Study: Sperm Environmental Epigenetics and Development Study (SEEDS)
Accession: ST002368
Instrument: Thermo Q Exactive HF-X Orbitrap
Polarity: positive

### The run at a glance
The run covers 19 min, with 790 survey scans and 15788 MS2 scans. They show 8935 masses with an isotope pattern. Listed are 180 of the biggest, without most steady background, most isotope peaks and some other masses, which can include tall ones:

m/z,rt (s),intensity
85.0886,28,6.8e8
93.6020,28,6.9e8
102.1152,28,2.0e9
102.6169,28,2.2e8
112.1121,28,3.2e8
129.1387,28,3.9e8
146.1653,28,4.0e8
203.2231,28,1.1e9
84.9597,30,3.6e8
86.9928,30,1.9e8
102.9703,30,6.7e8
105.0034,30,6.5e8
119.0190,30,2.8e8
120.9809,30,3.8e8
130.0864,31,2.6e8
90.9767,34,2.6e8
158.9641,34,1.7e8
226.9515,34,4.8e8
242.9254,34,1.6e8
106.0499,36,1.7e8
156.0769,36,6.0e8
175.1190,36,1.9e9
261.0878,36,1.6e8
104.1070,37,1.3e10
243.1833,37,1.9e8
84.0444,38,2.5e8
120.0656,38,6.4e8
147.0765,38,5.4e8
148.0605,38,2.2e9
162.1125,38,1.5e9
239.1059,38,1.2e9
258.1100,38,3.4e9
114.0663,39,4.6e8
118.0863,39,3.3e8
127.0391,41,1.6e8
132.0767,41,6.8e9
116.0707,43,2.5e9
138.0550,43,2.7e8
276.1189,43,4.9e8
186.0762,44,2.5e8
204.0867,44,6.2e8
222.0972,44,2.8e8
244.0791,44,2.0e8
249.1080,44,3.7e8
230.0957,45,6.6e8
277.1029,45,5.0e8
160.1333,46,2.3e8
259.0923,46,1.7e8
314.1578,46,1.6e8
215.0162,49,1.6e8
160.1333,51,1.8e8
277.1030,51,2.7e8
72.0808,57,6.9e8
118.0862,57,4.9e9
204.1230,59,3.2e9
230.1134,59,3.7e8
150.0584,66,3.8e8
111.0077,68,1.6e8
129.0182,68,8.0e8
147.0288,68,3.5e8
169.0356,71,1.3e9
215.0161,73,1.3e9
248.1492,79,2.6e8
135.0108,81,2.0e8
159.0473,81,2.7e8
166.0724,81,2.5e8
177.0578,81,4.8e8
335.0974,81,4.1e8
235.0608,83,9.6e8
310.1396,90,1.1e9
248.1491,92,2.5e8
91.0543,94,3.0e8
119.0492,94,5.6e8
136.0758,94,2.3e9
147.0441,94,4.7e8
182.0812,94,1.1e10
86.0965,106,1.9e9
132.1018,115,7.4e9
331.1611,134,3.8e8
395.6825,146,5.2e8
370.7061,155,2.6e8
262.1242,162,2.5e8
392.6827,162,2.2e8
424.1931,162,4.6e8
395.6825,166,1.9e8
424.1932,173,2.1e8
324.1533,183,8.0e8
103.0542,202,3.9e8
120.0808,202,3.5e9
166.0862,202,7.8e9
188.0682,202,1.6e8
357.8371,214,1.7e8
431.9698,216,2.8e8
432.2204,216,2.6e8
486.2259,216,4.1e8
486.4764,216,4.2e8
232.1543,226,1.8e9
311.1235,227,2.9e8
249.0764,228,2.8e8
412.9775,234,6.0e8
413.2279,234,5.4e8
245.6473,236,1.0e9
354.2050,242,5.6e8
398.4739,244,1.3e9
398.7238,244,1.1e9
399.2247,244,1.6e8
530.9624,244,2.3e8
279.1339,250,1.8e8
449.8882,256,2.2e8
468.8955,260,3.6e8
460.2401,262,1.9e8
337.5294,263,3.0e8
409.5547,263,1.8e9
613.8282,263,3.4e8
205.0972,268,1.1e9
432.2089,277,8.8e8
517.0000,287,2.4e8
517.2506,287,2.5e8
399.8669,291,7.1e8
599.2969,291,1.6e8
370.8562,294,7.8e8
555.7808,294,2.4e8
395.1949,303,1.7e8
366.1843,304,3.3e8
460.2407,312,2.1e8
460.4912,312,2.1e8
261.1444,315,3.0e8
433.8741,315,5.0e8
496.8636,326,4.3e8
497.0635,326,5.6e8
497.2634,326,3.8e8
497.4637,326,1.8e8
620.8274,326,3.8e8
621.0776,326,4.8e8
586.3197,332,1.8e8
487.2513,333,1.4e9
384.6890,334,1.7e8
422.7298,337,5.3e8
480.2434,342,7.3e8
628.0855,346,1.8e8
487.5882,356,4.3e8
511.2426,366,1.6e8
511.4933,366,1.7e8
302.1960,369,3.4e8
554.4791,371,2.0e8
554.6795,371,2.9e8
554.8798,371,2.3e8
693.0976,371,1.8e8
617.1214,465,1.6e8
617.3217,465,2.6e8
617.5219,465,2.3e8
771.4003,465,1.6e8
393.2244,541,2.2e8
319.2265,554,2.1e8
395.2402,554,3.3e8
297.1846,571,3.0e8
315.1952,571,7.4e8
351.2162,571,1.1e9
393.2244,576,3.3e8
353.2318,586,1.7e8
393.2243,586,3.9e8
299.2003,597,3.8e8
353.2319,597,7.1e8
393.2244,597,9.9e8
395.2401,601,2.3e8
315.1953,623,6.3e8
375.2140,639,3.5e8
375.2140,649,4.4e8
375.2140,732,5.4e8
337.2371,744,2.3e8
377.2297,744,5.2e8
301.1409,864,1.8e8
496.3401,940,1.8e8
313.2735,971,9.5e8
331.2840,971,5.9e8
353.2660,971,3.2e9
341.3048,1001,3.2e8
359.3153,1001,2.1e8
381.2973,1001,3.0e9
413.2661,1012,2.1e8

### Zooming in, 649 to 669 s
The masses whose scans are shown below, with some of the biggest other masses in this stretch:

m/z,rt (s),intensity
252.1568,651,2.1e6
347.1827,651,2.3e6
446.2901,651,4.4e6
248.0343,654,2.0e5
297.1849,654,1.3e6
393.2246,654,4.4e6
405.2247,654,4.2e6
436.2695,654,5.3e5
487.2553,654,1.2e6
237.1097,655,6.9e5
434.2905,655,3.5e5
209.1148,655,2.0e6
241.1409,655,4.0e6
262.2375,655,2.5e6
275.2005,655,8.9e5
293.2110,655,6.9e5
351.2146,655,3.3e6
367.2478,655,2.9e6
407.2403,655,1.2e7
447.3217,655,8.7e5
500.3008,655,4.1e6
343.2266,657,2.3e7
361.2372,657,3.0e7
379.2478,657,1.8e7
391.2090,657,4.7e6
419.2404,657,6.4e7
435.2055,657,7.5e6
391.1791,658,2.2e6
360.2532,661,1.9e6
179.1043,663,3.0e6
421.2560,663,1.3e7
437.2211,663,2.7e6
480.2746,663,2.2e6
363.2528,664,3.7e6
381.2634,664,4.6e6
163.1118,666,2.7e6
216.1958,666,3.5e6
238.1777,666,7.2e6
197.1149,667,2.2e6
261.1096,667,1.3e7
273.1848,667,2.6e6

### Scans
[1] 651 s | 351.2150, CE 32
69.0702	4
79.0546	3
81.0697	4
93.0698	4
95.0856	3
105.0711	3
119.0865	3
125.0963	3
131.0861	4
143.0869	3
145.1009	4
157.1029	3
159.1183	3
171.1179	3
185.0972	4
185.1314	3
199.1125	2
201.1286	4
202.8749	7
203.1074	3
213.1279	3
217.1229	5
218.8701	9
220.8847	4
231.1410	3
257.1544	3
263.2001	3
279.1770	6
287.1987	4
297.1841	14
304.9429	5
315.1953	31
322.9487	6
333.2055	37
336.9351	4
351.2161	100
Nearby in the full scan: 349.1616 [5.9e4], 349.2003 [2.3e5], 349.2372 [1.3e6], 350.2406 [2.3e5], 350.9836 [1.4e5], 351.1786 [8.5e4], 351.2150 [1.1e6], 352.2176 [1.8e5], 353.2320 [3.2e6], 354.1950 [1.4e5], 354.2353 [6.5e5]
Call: C20H31O5+; most likely C20H30O5 as [M+H]+. No structure assigned. Confidence 0.78.
Assigned peaks:
69.0702 C5H9+
79.0546 C6H7+
81.0697 C6H9+
93.0698 C7H9+
95.0856 C7H11+
119.0865 C9H11+
125.0963 C8H13O+
131.0861 C10H11+
145.1009 C11H13+
171.1179 C13H15+
185.0972 C13H13O+
203.1074 C13H15O2+
217.1229 C14H17O2+
257.1544 C17H21O2+
263.2001 C17H27O2+
297.1841 C20H25O2+
315.1953 C20H27O3+
333.2055 C20H29O4+
351.2161 C20H31O5+ (precursor)
Structure candidates for C20H30O5 [M+H]+, most likely first:
19-hydroxy-PGB2, CC(O)CCCC(O)C=CC1=C(CC=CCCCC(=O)O)C(=O)CC1, p=0.12
other, p=0.88

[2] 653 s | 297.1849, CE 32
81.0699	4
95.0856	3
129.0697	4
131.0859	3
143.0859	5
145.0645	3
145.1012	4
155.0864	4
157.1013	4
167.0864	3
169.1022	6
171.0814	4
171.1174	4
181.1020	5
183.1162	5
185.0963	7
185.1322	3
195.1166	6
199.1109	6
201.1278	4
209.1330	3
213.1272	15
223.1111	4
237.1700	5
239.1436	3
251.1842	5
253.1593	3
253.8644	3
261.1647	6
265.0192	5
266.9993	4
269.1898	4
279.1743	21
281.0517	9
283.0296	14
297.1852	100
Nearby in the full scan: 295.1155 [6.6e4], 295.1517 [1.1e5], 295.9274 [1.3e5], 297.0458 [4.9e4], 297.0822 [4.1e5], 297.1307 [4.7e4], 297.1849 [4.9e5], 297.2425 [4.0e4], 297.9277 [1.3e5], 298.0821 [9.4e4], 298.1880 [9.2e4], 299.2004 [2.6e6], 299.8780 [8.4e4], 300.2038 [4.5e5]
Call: Composition C20H25O2+; not identified further. Confidence 1.00.
Assigned peaks:
81.0699 C6H9+
95.0856 C7H11+
129.0697 C10H9+
131.0859 C10H11+
143.0859 C11H11+
145.0645 C10H9O+
145.1012 C11H13+
155.0864 C12H11+
157.1013 C12H13+
167.0864 C13H11+
169.1022 C13H13+
171.0814 C12H11O+
171.1174 C13H15+
181.1020 C14H13+
183.1162 C14H15+
185.0963 C13H13O+
185.1322 C14H17+
195.1166 C15H15+
201.1278 C14H17O+
209.1330 C16H17+
213.1272 C15H17O+
223.1111 C16H15O+
239.1436 C17H19O+
253.1593 C18H21O+
261.1647 C20H21+
269.1898 C19H25O+
279.1743 C20H23O+
297.1852 C20H25O2+ (precursor)

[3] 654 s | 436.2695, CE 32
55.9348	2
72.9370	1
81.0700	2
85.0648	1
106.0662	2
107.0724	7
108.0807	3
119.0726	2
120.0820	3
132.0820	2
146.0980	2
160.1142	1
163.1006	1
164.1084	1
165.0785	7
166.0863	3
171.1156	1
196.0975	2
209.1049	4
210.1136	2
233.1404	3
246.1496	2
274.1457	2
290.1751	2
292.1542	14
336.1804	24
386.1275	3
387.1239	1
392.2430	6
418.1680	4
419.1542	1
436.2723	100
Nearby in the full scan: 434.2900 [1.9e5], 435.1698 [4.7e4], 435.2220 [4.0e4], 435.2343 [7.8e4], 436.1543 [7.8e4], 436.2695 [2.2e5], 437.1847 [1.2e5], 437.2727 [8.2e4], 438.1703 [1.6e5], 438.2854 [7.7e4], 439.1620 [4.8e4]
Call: Candidate ion formulas, none certain: C24H38NO6+, score 0.53. Assuming C24H38NO6+: fragment formulas: 392.2430 C22H34NO5+, 336.1804 C18H26NO5+, 292.1542 C16H22NO4+, 290.1751 C17H24NO3+, 246.1496 C15H20NO2+, 210.1136 C11H16NO3+, 196.0975 C10H14NO3+, 166.0863 C9H12NO2+, 85.0648 C5H9O+, 81.0700 C6H9+. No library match.

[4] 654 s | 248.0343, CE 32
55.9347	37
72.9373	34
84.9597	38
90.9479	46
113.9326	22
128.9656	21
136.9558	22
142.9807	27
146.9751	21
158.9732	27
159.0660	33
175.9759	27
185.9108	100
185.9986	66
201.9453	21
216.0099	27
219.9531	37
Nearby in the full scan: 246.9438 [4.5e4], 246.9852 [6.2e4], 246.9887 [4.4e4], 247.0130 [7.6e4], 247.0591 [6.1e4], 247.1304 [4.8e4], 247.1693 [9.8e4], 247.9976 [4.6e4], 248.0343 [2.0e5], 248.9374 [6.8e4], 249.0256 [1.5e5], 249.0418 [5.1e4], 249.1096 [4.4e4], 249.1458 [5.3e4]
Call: Likely inorganic or metal-containing ion. Confidence 0.80.

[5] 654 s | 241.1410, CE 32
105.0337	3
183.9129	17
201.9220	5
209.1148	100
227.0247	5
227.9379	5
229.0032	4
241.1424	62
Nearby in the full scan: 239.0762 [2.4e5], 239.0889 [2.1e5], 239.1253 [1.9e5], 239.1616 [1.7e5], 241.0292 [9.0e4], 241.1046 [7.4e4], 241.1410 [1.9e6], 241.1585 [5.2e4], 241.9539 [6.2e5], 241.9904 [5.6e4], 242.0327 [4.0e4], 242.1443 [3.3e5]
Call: Ion formula probably C11H22NaO4+. A better scan would help confirm this. Confidence 0.79.
Assigned peaks:
209.1148 C10H18NaO3+
241.1424 C11H22NaO4+ (precursor)

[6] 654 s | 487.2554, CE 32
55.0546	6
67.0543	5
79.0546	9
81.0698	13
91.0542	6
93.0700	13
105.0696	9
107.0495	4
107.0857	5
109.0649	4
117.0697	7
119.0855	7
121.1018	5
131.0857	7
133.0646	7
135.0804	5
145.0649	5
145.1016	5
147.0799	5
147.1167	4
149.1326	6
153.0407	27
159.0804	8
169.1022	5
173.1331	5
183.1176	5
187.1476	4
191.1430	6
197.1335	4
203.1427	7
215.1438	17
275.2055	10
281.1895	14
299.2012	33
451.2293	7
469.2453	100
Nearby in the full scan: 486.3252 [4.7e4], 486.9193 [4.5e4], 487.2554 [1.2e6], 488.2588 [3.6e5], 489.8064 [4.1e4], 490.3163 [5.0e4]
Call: Ion formula probably C25H35N4O6+. Confidence 0.77.
Assigned peaks:
55.0546 C4H7+
67.0543 C5H7+
79.0546 C6H7+
81.0698 C6H9+
91.0542 C7H7+
93.0700 C7H9+
105.0696 C8H9+
107.0857 C8H11+
109.0649 C7H9O+
117.0697 C9H9+
119.0855 C9H11+
121.1018 C9H13+
131.0857 C10H11+
133.0646 C9H9O+
135.0804 C9H11O+
145.0649 C10H9O+
145.1016 C11H13+
147.0799 C10H11O+
147.1167 C11H15+
149.1326 C11H17+
153.0407 C5H5N4O2+
159.0804 C11H11O+
169.1022 C13H13+
173.1331 C13H17+
183.1176 C14H15+
187.1476 C14H19+
191.1430 C13H19O+
197.1335 C15H17+
203.1427 C14H19O+
215.1438 C15H19O+
281.1895 C20H25O+
299.2012 C20H27O2+
469.2453 C25H33N4O5+

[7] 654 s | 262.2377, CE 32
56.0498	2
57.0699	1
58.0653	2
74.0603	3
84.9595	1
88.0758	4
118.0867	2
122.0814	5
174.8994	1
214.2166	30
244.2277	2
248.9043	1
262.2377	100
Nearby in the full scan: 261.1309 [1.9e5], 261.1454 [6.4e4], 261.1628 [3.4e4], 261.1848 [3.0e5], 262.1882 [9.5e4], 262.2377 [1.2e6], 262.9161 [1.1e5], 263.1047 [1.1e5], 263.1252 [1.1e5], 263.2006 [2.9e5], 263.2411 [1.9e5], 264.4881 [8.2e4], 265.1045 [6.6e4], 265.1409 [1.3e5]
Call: Composition C14H32NO3+; not identified further. Confidence 0.98.
Assigned peaks:
56.0498 C3H6N+
57.0699 C4H9+
58.0653 C3H8N+
74.0603 C3H8NO+
88.0758 C4H10NO+
118.0867 C5H12NO2+
122.0814 C4H12NO3+
214.2166 C13H28NO+
244.2277 C14H30NO2+
262.2377 C14H32NO3+ (precursor)

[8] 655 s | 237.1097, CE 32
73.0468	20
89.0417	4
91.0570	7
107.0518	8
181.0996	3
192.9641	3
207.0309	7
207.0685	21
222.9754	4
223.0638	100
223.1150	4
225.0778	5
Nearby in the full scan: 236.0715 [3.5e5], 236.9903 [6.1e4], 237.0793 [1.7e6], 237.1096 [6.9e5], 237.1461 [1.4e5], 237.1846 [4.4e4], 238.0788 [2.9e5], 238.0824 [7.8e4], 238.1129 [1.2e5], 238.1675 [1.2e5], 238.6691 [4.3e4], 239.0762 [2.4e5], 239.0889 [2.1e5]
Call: Likely siloxane background ion. Confidence 0.95. The spectrum may be mixed.

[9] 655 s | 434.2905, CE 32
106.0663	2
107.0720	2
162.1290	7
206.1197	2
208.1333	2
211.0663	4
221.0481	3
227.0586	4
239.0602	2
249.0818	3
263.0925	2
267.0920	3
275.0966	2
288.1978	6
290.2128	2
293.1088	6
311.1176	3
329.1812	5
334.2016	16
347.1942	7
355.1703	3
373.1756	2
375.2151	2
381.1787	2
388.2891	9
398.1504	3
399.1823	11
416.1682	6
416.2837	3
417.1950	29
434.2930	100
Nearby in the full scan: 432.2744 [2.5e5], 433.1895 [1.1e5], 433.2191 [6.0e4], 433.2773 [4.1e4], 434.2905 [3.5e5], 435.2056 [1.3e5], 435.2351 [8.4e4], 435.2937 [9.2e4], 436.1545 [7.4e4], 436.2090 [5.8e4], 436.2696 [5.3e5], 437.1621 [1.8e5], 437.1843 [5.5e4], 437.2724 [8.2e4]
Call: Ion formula probably C25H40NO5+.

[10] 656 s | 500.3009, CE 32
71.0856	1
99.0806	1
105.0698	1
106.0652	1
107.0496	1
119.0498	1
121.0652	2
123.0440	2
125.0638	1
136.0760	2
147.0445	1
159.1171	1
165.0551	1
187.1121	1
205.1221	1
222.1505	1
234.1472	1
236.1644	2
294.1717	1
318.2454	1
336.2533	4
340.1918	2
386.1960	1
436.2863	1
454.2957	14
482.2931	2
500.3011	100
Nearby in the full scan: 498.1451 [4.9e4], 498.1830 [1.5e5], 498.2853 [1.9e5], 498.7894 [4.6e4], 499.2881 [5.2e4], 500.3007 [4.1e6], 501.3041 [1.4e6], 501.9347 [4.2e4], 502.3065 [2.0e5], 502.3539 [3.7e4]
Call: Composition C29H42NO6+; not identified further. Confidence 0.99. Likely class: Carboxylic acids and derivatives.
Assigned peaks:
71.0856 C5H11+
99.0806 C6H11O+
105.0698 C8H9+
106.0652 C7H8N+
107.0496 C7H7O+
119.0498 C8H7O+
121.0652 C8H9O+
123.0440 C7H7O2+
136.0760 C8H10NO+
147.0445 C9H7O2+
159.1171 C12H15+
165.0551 C9H9O3+
187.1121 C13H15O+
205.1221 C13H17O2+
236.1644 C14H22NO2+
336.2533 C20H34NO3+
340.1918 C21H26NO3+
386.1960 C22H28NO5+
436.2863 C28H38NO3+
454.2957 C28H40NO4+
500.3011 C29H42NO6+ (precursor)

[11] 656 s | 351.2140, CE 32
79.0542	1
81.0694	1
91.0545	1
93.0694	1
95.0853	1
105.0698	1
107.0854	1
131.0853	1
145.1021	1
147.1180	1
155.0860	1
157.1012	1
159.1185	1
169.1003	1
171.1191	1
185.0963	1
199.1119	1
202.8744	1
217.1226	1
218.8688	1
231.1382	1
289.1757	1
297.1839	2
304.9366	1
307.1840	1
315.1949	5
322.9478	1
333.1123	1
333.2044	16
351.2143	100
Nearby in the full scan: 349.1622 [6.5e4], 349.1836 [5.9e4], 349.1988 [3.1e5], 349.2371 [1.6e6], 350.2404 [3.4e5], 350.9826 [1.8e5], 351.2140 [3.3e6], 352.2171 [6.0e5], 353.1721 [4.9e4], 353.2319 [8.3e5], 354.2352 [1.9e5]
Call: [M+Na]+ of C18H32O5; a weak lead is 6(A)-F1t-PhytoP, CCCCCC1C(O)CC(O)C1C=CC(O)CCCCC(=O)O or something close to it. Confidence 0.59.
Assigned peaks:
81.0694 C6H9+
145.1021 C11H13+
185.0963 C13H13O+
333.2044 C18H30NaO4+
351.2143 C18H32NaO5+ (precursor)

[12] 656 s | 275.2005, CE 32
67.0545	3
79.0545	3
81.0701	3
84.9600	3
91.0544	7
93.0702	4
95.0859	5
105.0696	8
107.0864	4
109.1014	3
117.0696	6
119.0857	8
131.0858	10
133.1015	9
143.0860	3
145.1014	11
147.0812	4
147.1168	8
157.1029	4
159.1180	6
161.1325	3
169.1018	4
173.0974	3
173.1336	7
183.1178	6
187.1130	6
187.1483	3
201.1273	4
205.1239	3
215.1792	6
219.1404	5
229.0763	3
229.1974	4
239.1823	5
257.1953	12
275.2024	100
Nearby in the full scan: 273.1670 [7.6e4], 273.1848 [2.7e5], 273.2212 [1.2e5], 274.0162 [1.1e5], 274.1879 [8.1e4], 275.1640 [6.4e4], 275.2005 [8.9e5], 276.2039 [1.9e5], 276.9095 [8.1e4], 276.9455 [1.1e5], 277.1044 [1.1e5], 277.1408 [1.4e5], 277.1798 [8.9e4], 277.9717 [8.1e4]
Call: Losses from the precursor: C2H4O2 to 215.1792. Low-mass fragments fit 161.1325 C12H17+, 147.1168 C11H15+, 145.1014 C11H13+, 143.0860 C11H11+, 133.1015 C10H13+, 131.0858 C10H11+, 119.0857 C9H11+, 117.0696 C9H9+, 109.1014 C8H13+, 105.0696 C8H9+, 95.0859 C7H11+, 93.0702 C7H9+, 91.0544 C7H7+, 81.0701 C6H9+, 79.0545 C6H7+, 67.0545 C5H7+. Often a marker: 91.0544 (benzyl or tropylium); isomers are possible. No formula scored well. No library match.

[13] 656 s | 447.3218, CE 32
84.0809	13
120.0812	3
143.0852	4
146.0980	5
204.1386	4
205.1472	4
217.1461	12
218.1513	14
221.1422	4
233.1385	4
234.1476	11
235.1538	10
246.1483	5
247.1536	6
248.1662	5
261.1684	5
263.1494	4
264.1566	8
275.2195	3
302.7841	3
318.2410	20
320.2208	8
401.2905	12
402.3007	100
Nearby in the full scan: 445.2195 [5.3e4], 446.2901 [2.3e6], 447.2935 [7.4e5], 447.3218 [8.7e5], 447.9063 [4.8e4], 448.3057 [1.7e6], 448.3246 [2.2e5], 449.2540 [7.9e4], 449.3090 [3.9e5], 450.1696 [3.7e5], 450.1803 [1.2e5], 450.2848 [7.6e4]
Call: Ion formula probably C26H43N2O4+. This ion alone may not settle the call. Confidence 0.69.
Assigned peaks:
84.0809 C5H10N+
217.1461 C14H19NO+•
246.1483 C15H20NO2+
402.3007 C25H40NO3+

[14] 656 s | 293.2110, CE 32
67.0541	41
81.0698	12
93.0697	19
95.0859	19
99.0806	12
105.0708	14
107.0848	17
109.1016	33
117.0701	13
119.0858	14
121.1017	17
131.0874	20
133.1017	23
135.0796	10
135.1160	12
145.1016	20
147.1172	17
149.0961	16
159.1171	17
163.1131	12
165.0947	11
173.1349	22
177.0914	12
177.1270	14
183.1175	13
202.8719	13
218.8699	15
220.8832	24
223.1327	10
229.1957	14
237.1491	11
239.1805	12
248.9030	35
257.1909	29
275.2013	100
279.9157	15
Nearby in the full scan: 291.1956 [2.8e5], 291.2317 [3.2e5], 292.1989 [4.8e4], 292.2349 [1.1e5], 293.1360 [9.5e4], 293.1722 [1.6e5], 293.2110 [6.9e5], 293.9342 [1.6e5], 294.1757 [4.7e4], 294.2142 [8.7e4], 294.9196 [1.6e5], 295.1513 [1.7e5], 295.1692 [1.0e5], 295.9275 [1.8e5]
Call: Composition C18H29O3+; not identified further. Confidence 1.00.
Assigned peaks:
67.0541 C5H7+
81.0698 C6H9+
93.0697 C7H9+
95.0859 C7H11+
99.0806 C6H11O+
105.0708 C8H9+
107.0848 C8H11+
109.1016 C8H13+
117.0701 C9H9+
119.0858 C9H11+
121.1017 C9H13+
133.1017 C10H13+
135.0796 C9H11O+
135.1160 C10H15+
145.1016 C11H13+
147.1172 C11H15+
149.0961 C10H13O+
159.1171 C12H15+
177.0914 C11H13O2+
177.1270 C12H17O+
223.1327 C13H19O3+
229.1957 C17H25+
237.1491 C14H21O3+
239.1805 C18H23+
257.1909 C18H25O+
275.2013 C18H27O2+

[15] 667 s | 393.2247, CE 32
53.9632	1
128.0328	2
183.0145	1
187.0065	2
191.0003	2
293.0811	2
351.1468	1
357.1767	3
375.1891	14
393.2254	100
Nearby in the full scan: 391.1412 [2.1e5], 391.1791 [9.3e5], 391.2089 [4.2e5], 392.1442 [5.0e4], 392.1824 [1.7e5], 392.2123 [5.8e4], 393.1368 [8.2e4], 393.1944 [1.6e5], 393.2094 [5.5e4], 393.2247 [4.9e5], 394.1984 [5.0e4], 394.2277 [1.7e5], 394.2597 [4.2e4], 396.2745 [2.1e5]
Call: Composition C20H34NaO6+; not identified further. A better scan would help confirm this.

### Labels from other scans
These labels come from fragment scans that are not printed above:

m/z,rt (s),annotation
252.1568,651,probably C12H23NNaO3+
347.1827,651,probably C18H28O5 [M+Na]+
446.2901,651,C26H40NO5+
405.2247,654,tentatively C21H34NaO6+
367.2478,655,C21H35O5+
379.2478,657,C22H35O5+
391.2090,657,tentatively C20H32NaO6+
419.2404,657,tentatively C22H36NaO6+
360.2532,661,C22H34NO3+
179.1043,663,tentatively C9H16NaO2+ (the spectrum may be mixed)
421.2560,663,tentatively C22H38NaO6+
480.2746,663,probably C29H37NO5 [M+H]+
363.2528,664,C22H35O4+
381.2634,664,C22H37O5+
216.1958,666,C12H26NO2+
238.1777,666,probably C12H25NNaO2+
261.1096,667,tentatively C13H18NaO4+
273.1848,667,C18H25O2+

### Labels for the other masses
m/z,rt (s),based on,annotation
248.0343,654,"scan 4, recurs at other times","probably an inorganic or metal-containing ion (perhaps background, or a peak's tail)"
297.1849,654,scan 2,C20H25O2+
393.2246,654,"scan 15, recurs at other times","probably C20H34NaO6+ (perhaps background, or a peak's tail)"
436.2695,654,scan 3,unknown
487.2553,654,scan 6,tentatively C25H35N4O6+
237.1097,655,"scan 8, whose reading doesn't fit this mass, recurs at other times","unknown (perhaps background, or a peak's tail)"
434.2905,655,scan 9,tentatively C25H40NO5+
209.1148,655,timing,probably an in-source fragment of the molecule that gives 241.1409 (tentatively C11H22NaO4+)
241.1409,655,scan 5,tentatively C11H22NaO4+
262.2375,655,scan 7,C14H32NO3+
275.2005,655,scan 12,unknown
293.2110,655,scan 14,C18H29O3+
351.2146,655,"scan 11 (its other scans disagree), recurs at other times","tentatively 6(A)-F1t-PhytoP or an isomer, C18H32O5 [M+Na]+ (perhaps background, or a peak's tail)"
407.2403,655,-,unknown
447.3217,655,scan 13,tentatively C26H43N2O4+
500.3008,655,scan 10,C29H42NO6+
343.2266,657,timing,probably [M+H-2H2O]+ of the molecule that gives 379.2478 (C22H34O5)
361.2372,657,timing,probably [M+H-H2O]+ of the molecule that gives 379.2478 (C22H34O5)
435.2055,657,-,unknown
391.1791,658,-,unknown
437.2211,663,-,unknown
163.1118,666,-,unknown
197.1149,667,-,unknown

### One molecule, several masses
- At 657 s, 3 masses probably come from one molecule, C22H34O5: 379.2478 [M+H]+, 361.2372 [M+H-H2O]+ and 343.2266 [M+H-2H2O]+.